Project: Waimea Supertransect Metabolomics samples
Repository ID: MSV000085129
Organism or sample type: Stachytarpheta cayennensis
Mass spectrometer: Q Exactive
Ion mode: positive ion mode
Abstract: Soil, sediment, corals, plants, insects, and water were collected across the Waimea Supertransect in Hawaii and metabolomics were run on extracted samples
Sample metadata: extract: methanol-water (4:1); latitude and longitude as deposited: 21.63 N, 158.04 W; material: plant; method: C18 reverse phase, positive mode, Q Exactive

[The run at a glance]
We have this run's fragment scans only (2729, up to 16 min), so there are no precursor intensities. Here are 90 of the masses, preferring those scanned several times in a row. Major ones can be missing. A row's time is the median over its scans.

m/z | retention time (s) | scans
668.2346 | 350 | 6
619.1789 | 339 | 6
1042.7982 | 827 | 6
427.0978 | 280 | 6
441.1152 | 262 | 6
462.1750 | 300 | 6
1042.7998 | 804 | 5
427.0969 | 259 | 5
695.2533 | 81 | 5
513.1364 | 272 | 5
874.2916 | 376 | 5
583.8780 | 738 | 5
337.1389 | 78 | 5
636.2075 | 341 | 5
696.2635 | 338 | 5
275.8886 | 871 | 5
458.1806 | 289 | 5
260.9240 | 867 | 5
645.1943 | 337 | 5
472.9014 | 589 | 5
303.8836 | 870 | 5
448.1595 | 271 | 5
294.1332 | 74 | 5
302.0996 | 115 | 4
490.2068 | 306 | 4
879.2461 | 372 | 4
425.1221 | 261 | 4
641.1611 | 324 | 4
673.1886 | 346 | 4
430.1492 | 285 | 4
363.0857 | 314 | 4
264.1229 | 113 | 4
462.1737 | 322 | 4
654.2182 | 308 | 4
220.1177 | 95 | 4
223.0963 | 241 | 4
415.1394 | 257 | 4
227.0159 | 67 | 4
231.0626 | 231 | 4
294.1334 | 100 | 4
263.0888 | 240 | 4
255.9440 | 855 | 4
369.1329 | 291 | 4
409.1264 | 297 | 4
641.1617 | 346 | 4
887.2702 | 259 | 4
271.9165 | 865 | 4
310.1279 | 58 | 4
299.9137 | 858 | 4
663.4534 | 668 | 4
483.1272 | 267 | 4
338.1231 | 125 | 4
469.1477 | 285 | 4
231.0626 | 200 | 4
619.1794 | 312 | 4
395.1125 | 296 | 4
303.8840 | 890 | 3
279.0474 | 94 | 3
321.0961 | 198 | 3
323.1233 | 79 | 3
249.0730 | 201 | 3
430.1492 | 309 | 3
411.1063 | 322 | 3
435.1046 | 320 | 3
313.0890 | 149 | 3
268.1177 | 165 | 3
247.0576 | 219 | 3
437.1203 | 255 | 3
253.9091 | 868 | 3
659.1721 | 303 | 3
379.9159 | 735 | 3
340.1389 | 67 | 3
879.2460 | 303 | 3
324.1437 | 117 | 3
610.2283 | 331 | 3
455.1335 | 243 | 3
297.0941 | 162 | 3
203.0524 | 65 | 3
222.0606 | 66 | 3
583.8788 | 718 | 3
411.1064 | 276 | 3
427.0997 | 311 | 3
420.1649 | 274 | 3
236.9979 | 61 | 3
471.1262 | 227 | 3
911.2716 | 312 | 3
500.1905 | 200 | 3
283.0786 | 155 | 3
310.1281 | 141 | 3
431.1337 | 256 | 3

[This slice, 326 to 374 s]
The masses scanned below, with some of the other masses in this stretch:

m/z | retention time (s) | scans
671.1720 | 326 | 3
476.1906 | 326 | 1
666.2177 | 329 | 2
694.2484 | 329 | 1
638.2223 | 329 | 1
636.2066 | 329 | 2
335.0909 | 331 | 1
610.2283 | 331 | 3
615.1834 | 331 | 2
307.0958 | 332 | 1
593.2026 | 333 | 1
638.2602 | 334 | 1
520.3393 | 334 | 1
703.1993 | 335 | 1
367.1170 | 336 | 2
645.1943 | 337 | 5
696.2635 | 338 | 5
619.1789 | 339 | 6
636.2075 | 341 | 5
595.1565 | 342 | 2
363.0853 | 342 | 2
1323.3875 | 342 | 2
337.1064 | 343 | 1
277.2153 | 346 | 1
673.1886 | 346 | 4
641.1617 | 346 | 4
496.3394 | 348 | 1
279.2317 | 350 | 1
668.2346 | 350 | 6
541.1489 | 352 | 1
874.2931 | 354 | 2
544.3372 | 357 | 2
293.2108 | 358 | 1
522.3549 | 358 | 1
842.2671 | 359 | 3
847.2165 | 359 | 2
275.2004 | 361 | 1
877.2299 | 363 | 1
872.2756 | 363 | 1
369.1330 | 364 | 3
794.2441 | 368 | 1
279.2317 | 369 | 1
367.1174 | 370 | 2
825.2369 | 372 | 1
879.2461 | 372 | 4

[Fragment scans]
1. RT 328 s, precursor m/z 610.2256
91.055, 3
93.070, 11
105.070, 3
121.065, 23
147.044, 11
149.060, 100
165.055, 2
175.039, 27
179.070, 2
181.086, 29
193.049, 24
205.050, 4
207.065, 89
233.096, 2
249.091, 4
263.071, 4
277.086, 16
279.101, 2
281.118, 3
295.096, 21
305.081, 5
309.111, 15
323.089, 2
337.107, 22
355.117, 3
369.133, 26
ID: Ion C32H36NO11+, likely [M+NH4]+ of C32H32O11; structure open.
Peak assignments:
- 93.070 C7H9+
- 121.065 C8H9O+
- 147.044 C9H7O2+
- 149.060 C9H9O2+
- 175.039 C10H7O3+
- 181.086 C10H13O3+
- 193.049 C10H9O4+
- 207.065 C11H11O4+
- 249.091 C17H13O2+
- 263.071 C17H11O3+
- 277.086 C18H13O3+
- 295.096 C18H15O4+
- 305.081 C19H13O4+
- 337.107 C20H17O5+
- 369.133 C21H21O6+

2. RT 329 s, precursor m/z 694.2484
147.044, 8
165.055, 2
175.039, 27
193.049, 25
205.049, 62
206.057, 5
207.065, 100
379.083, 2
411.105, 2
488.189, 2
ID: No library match. No confident formula.

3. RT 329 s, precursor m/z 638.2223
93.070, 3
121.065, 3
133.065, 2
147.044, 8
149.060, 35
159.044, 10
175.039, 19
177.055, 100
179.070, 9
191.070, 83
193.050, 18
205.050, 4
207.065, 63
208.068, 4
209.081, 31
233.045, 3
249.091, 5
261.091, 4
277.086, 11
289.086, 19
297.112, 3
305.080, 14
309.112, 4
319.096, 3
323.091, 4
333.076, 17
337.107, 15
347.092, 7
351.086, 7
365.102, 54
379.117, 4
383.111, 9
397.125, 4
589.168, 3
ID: Ion C33H36NO12+, likely [M+NH4]+ of C33H32O12; structure open.
Peak assignments:
- 147.044 C9H7O2+
- 149.060 C9H9O2+
- 159.044 C10H7O2+
- 175.039 C10H7O3+
- 177.055 C10H9O3+
- 179.070 C10H11O3+
- 191.070 C11H11O3+
- 193.050 C10H9O4+
- 207.065 C11H11O4+
- 209.081 C11H13O4+
- 249.091 C17H13O2+
- 277.086 C18H13O3+
- 289.086 C19H13O3+
- 305.080 C19H13O4+
- 333.076 C20H13O5+
- 337.107 C20H17O5+
- 347.092 C21H15O5+
- 351.086 C20H15O6+

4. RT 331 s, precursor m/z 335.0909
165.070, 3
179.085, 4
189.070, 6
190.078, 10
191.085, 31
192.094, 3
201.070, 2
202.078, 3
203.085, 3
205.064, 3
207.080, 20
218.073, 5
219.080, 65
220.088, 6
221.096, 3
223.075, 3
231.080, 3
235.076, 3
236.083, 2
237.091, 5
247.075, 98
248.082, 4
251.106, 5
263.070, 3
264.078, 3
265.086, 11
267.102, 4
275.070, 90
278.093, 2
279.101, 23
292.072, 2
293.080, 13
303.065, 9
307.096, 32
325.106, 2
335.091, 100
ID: Ion formula C20H15O5+; adduct and structure open.
Peak assignments:
- 179.085 C14H11+
- 189.070 C15H9+
- 191.085 C15H11+
- 207.080 C15H11O+
- 219.080 C16H11O+
- 237.091 C16H13O2+ (loss of C4H2O3)
- 247.075 C17H11O2+ (loss of C3H4O3)
- 265.086 C17H13O3+ (loss of C3H2O2)
- 275.070 C18H11O3+ (loss of C2H4O2)
- 293.080 C18H13O4+ (loss of C2H2O)
- 303.065 C19H11O4+ (loss of CH4O)
- 335.091 C20H15O5+ (precursor)

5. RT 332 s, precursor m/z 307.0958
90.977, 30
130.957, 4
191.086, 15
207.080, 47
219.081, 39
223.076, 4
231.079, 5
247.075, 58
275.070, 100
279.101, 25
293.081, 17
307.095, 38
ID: Ion formula C19H15O4+; adduct and structure open. Possibly formed in the source.
Peak assignments:
- 191.086 C15H11+
- 207.080 C15H11O+
- 219.081 C16H11O+ (loss of C3H4O3)
- 223.076 C15H11O2+ (loss of C4H4O2)
- 247.075 C17H11O2+ (loss of C2H4O2)
- 275.070 C18H11O3+ (loss of CH4O)
- 279.101 C18H15O3+ (loss of CO)
- 293.081 C18H13O4+ (loss of CH2)
- 307.095 C19H15O4+ (precursor)

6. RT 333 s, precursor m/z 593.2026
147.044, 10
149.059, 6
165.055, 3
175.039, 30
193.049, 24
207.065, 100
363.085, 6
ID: Elutes with scan 1, and the two masses fit one molecule, C32H32O11, as [M+NH4]+ there and [M+H]+ here. The ion is then C32H33O11+.
Peak assignments:
- 147.044 C9H7O2+
- 149.059 C9H9O2+
- 175.039 C10H7O3+
- 193.049 C10H9O4+
- 207.065 C11H11O4+

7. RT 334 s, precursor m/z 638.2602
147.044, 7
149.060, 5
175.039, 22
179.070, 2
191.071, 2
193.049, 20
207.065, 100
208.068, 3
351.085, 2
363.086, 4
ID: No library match. No confident formula.

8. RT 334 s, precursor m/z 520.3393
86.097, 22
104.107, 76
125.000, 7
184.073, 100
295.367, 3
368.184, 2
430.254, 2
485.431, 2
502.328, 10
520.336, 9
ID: Level 3: LPC 18:2 | C26H50NO7P | [M+H]+.
Peak assignments:
- 86.097 C5H12N+
- 104.107 C5H14NO+
- 125.000 C2H6O4P+
- 184.073 C5H15NO4P+
- 520.336 C26H51NO7P+ (precursor)

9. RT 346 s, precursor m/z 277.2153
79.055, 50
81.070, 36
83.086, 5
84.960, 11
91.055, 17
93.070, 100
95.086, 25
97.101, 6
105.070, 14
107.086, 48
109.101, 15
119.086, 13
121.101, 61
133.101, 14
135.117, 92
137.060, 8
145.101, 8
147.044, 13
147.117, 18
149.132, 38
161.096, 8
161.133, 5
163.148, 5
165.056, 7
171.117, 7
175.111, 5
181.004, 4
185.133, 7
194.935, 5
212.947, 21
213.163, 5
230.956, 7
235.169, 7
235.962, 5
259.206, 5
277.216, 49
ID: Ion formula C18H29O2+; adduct and structure open.
Peak assignments:
- 79.055 C6H7+
- 81.070 C6H9+
- 83.086 C6H11+
- 91.055 C7H7+
- 93.070 C7H9+
- 95.086 C7H11+
- 97.101 C7H13+
- 105.070 C8H9+
- 107.086 C8H11+
- 109.101 C8H13+
- 119.086 C9H11+
- 121.101 C9H13+
- 133.101 C10H13+
- 135.117 C10H15+
- 137.060 C8H9O2+
- 145.101 C11H13+
- 147.117 C11H15+
- 149.132 C11H17+
- 161.096 C11H13O+
- 161.133 C12H17+
- 163.148 C12H19+
- 175.111 C12H15O+
- 235.169 C15H23O2+ (loss of C3H6)
- 259.206 C18H27O+ (loss of H2O)
- 277.216 C18H29O2+ (precursor)

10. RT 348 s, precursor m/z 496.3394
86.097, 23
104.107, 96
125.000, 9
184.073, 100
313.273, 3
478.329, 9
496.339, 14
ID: [M+H]+ of LPC 16:0, C24H50NO7P (rule-based lipid annotation).
Peak assignments:
- 86.097 C5H12N+
- 104.107 C5H14NO+
- 125.000 C2H6O4P+
- 184.073 C5H15NO4P+
- 478.329 C24H49NO6P+ (loss of H2O)
- 496.339 C24H51NO7P+ (precursor)

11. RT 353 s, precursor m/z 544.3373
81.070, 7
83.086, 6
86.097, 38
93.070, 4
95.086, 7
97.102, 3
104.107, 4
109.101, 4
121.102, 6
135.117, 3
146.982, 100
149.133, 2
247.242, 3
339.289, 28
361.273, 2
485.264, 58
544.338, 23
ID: Ion C26H52NNaO7P+, likely [M+Na]+ of C26H52NO7P; structure open.
Peak assignments:
- 81.070 C6H9+
- 83.086 C6H11+
- 86.097 C5H12N+
- 95.086 C7H11+
- 104.107 C5H14NO+
- 109.101 C8H13+
- 121.102 C9H13+
- 146.982 C2H5NaO4P+
- 339.289 C21H39O3+
- 485.264 C23H43NaO7P+ (loss of C3H9N)
- 544.338 C26H52NNaO7P+ (precursor)

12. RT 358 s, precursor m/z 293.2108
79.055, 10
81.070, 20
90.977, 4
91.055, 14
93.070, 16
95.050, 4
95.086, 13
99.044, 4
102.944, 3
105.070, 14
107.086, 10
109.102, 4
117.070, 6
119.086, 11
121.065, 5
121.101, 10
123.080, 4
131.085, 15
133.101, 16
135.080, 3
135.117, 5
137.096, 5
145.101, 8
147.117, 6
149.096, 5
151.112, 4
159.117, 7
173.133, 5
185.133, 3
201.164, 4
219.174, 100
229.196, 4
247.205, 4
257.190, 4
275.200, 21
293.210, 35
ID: Ion formula C18H29O3+; adduct and structure open.
Peak assignments:
- 79.055 C6H7+
- 81.070 C6H9+
- 91.055 C7H7+
- 93.070 C7H9+
- 95.050 C6H7O+
- 95.086 C7H11+
- 105.070 C8H9+
- 107.086 C8H11+
- 117.070 C9H9+
- 119.086 C9H11+
- 121.065 C8H9O+
- 121.101 C9H13+
- 123.080 C8H11O+
- 131.085 C10H11+
- 133.101 C10H13+
- 135.117 C10H15+
- 137.096 C9H13O+
- 145.101 C11H13+
- 147.117 C11H15+
- 149.096 C10H13O+
- 151.112 C10H15O+
- 159.117 C12H15+
- 173.133 C13H17+
- 219.174 C15H23O+ (loss of C3H6O2)
- 275.200 C18H27O2+ (loss of H2O)
- 293.210 C18H29O3+ (precursor)

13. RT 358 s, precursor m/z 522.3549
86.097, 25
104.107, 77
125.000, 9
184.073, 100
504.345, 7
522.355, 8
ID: Appears at about the same time as scan 11, and the two masses fit one molecule, C26H52NO7P, as [M+Na]+ there and [M+H]+ here. lysophosphatidylcholine; LPC 18:1; C26H52NO7P; [M+H]+.
Peak assignments:
- 86.097 C5H12N+
- 104.107 C5H14NO+
- 125.000 C2H6O4P+
- 184.073 C5H15NO4P+
- 504.345 C26H51NO6P+ (loss of H2O)
- 522.355 C26H53NO7P+ (precursor)

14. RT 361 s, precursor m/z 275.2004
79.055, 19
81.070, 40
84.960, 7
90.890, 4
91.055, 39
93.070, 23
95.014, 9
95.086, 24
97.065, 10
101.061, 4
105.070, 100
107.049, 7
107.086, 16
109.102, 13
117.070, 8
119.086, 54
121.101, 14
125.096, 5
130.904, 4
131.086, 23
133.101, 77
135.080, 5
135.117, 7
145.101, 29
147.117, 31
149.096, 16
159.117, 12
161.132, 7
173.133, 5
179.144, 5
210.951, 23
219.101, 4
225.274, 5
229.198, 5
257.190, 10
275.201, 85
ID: Ion formula C18H27O2+; adduct and structure open.
Peak assignments:
- 79.055 C6H7+
- 81.070 C6H9+
- 91.055 C7H7+
- 93.070 C7H9+
- 95.014 C5H3O2+
- 95.086 C7H11+
- 97.065 C6H9O+
- 101.061 C5H9O2+
- 105.070 C8H9+
- 107.049 C7H7O+
- 107.086 C8H11+
- 109.102 C8H13+
- 117.070 C9H9+
- 119.086 C9H11+
- 121.101 C9H13+
- 125.096 C8H13O+
- 131.086 C10H11+
- 133.101 C10H13+
- 135.080 C9H11O+
- 135.117 C10H15+
- 145.101 C11H13+
- 147.117 C11H15+
- 149.096 C10H13O+
- 159.117 C12H15+
- 161.132 C12H17+
- 173.133 C13H17+
- 179.144 C12H19O+ (loss of C6H8O)
- 257.190 C18H25O+ (loss of H2O)
- 275.201 C18H27O2+ (precursor)

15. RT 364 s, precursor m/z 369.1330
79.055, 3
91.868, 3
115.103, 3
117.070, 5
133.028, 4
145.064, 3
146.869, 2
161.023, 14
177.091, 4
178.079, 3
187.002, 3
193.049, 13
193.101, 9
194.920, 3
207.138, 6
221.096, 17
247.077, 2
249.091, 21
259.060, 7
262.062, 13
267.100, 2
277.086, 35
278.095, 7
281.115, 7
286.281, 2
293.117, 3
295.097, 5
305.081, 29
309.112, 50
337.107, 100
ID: Ion formula C21H21O6+; adduct and structure open.
Peak assignments:
- 117.070 C9H9+
- 161.023 C9H5O3+
- 177.091 C11H13O2+
- 193.049 C10H9O4+
- 193.101 C15H13+
- 221.096 C16H13O+
- 249.091 C17H13O2+
- 259.060 C14H11O5+
- 277.086 C18H13O3+ (loss of C3H8O3)
- 295.097 C18H15O4+ (loss of C3H6O2)
- 305.081 C19H13O4+
- 337.107 C20H17O5+ (loss of CH4O)

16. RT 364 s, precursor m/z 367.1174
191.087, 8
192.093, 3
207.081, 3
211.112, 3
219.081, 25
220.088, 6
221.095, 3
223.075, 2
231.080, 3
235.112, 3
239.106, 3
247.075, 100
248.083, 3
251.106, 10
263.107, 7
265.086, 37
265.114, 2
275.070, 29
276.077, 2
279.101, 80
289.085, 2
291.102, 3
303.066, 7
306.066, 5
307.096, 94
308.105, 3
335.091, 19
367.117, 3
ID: Ion formula C21H19O6+; adduct and structure open.
Peak assignments:
- 191.087 C15H11+
- 219.081 C16H11O+
- 247.075 C17H11O2+
- 251.106 C17H15O2+
- 263.107 C18H15O2+
- 265.086 C17H13O3+
- 275.070 C18H11O3+ (loss of C3H8O3)
- 279.101 C18H15O3+ (loss of C3H4O3)
- 303.066 C19H11O4+
- 307.096 C19H15O4+ (loss of C2H4O2)
- 335.091 C20H15O5+ (loss of CH4O)
- 367.117 C21H19O6+ (precursor)

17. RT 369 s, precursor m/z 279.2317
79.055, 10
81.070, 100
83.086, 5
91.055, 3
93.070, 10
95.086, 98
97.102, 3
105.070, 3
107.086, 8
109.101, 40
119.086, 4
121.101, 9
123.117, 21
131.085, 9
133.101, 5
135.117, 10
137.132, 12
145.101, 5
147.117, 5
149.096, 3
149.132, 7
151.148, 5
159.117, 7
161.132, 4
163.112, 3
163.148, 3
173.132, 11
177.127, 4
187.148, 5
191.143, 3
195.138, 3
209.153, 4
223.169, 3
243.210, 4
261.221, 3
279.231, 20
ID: [M+H]+ of FA 18:3, C18H30O2; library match, given at the level the spectrum supports.
Peak assignments:
- 79.055 C6H7+
- 81.070 C6H9+
- 83.086 C6H11+
- 91.055 C7H7+
- 93.070 C7H9+
- 95.086 C7H11+
- 97.102 C7H13+
- 105.070 C8H9+
- 107.086 C8H11+
- 109.101 C8H13+
- 119.086 C9H11+
- 121.101 C9H13+
- 123.117 C9H15+
- 131.085 C10H11+
- 133.101 C10H13+
- 135.117 C10H15+
- 137.132 C10H17+
- 145.101 C11H13+
- 147.117 C11H15+
- 149.096 C10H13O+
- 149.132 C11H17+
- 151.148 C11H19+
- 161.132 C12H17+
- 163.112 C11H15O+
- 163.148 C12H19+
- 177.127 C12H17O+
- 191.143 C13H19O+ (loss of C5H12O)
- 195.138 C12H19O2+ (loss of C6H12)
- 209.153 C13H21O2+ (loss of C5H10)
- 223.169 C14H23O2+ (loss of C4H8)
- 243.210 C18H27+ (loss of 2 H2O)
- 261.221 C18H29O+ (loss of H2O)
- 279.231 C18H31O2+ (precursor)

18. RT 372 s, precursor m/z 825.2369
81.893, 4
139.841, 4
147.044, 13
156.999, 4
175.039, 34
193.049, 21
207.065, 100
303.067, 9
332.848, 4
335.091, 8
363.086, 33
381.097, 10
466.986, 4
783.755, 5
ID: Tentative composition C44H41O16+.
Peak assignments:
- 147.044 C9H7O2+
- 175.039 C10H7O3+
- 193.049 C10H9O4+
- 207.065 C11H11O4+
- 303.067 C19H11O4+
- 363.086 C21H15O6+
- 381.097 C21H17O7+

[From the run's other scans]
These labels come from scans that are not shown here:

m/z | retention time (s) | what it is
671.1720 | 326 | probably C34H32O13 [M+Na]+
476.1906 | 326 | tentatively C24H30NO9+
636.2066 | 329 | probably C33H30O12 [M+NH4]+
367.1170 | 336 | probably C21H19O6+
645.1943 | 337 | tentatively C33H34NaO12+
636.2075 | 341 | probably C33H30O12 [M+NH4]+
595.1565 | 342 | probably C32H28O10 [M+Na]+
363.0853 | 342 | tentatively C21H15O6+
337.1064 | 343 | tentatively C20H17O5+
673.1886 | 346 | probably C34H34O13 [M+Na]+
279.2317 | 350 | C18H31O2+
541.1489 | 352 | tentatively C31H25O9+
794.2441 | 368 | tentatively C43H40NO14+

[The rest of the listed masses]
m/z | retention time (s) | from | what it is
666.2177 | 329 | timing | probably [M+NH4]+ of the molecule that gives 671.1720 (C34H32O13)
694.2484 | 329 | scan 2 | unassigned
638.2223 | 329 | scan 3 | probably C33H32O12 [M+NH4]+
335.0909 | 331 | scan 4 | C20H15O5+
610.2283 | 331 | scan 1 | probably C32H32O11 [M+NH4]+
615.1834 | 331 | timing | probably [M+Na]+ of the molecule that gives 610.2283 (C32H32O11)
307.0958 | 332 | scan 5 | probably C19H15O4+
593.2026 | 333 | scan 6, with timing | probably [M+H]+ of the molecule that gives 610.2283 (C32H32O11)
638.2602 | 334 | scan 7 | unassigned
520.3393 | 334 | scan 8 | LPC 18:2, C26H50NO7P [M+H]+
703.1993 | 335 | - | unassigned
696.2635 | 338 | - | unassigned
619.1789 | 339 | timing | probably [M+H]+ of the molecule that gives 636.2075 (C33H30O12)
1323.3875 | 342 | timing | probably [2M+Na]+ of the molecule that gives 673.1886 (C34H34O13)
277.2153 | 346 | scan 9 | C18H29O2+
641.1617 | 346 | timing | probably [M+Na]+ of the molecule that gives 636.2075 (C33H30O12)
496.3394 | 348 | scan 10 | LPC 16:0, C24H50NO7P [M+H]+
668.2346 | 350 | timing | probably [M+NH4]+ of the molecule that gives 673.1886 (C34H34O13)
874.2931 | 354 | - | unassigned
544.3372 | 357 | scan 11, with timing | probably [M+Na]+ of the molecule that gives 522.3549 (LPC 18:1)
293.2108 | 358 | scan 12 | C18H29O3+
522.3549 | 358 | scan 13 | LPC 18:1, C26H52NO7P [M+H]+
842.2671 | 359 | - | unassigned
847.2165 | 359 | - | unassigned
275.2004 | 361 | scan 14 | C18H27O2+
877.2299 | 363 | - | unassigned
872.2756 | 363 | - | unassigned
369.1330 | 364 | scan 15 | C21H21O6+
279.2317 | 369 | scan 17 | putatively FA 18:3, C18H30O2 [M+H]+
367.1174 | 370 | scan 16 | C21H19O6+
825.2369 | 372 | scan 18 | tentatively C44H41O16+
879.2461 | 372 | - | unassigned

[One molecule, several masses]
- At 326 s, 2 masses probably come from one molecule, C34H32O13: 671.1720 [M+Na]+ and 666.2177 [M+NH4]+.
- At 331 s, 3 masses probably come from one molecule, C32H32O11: 610.2283 [M+NH4]+, 593.2026 [M+H]+ and 615.1834 [M+Na]+.
- At 341 s, 3 masses probably come from one molecule, C33H30O12: 636.2075 [M+NH4]+, 619.1789 [M+H]+ and 641.1617 [M+Na]+.
- At 346 s, 3 masses probably come from one molecule, C34H34O13: 673.1886 [M+Na]+, 668.2346 [M+NH4]+ and 1323.3875 [2M+Na]+.
- At 358 s, 2 masses probably come from one molecule, LPC 18:1 (C26H52NO7P): 522.3549 [M+H]+ and 544.3372 [M+Na]+.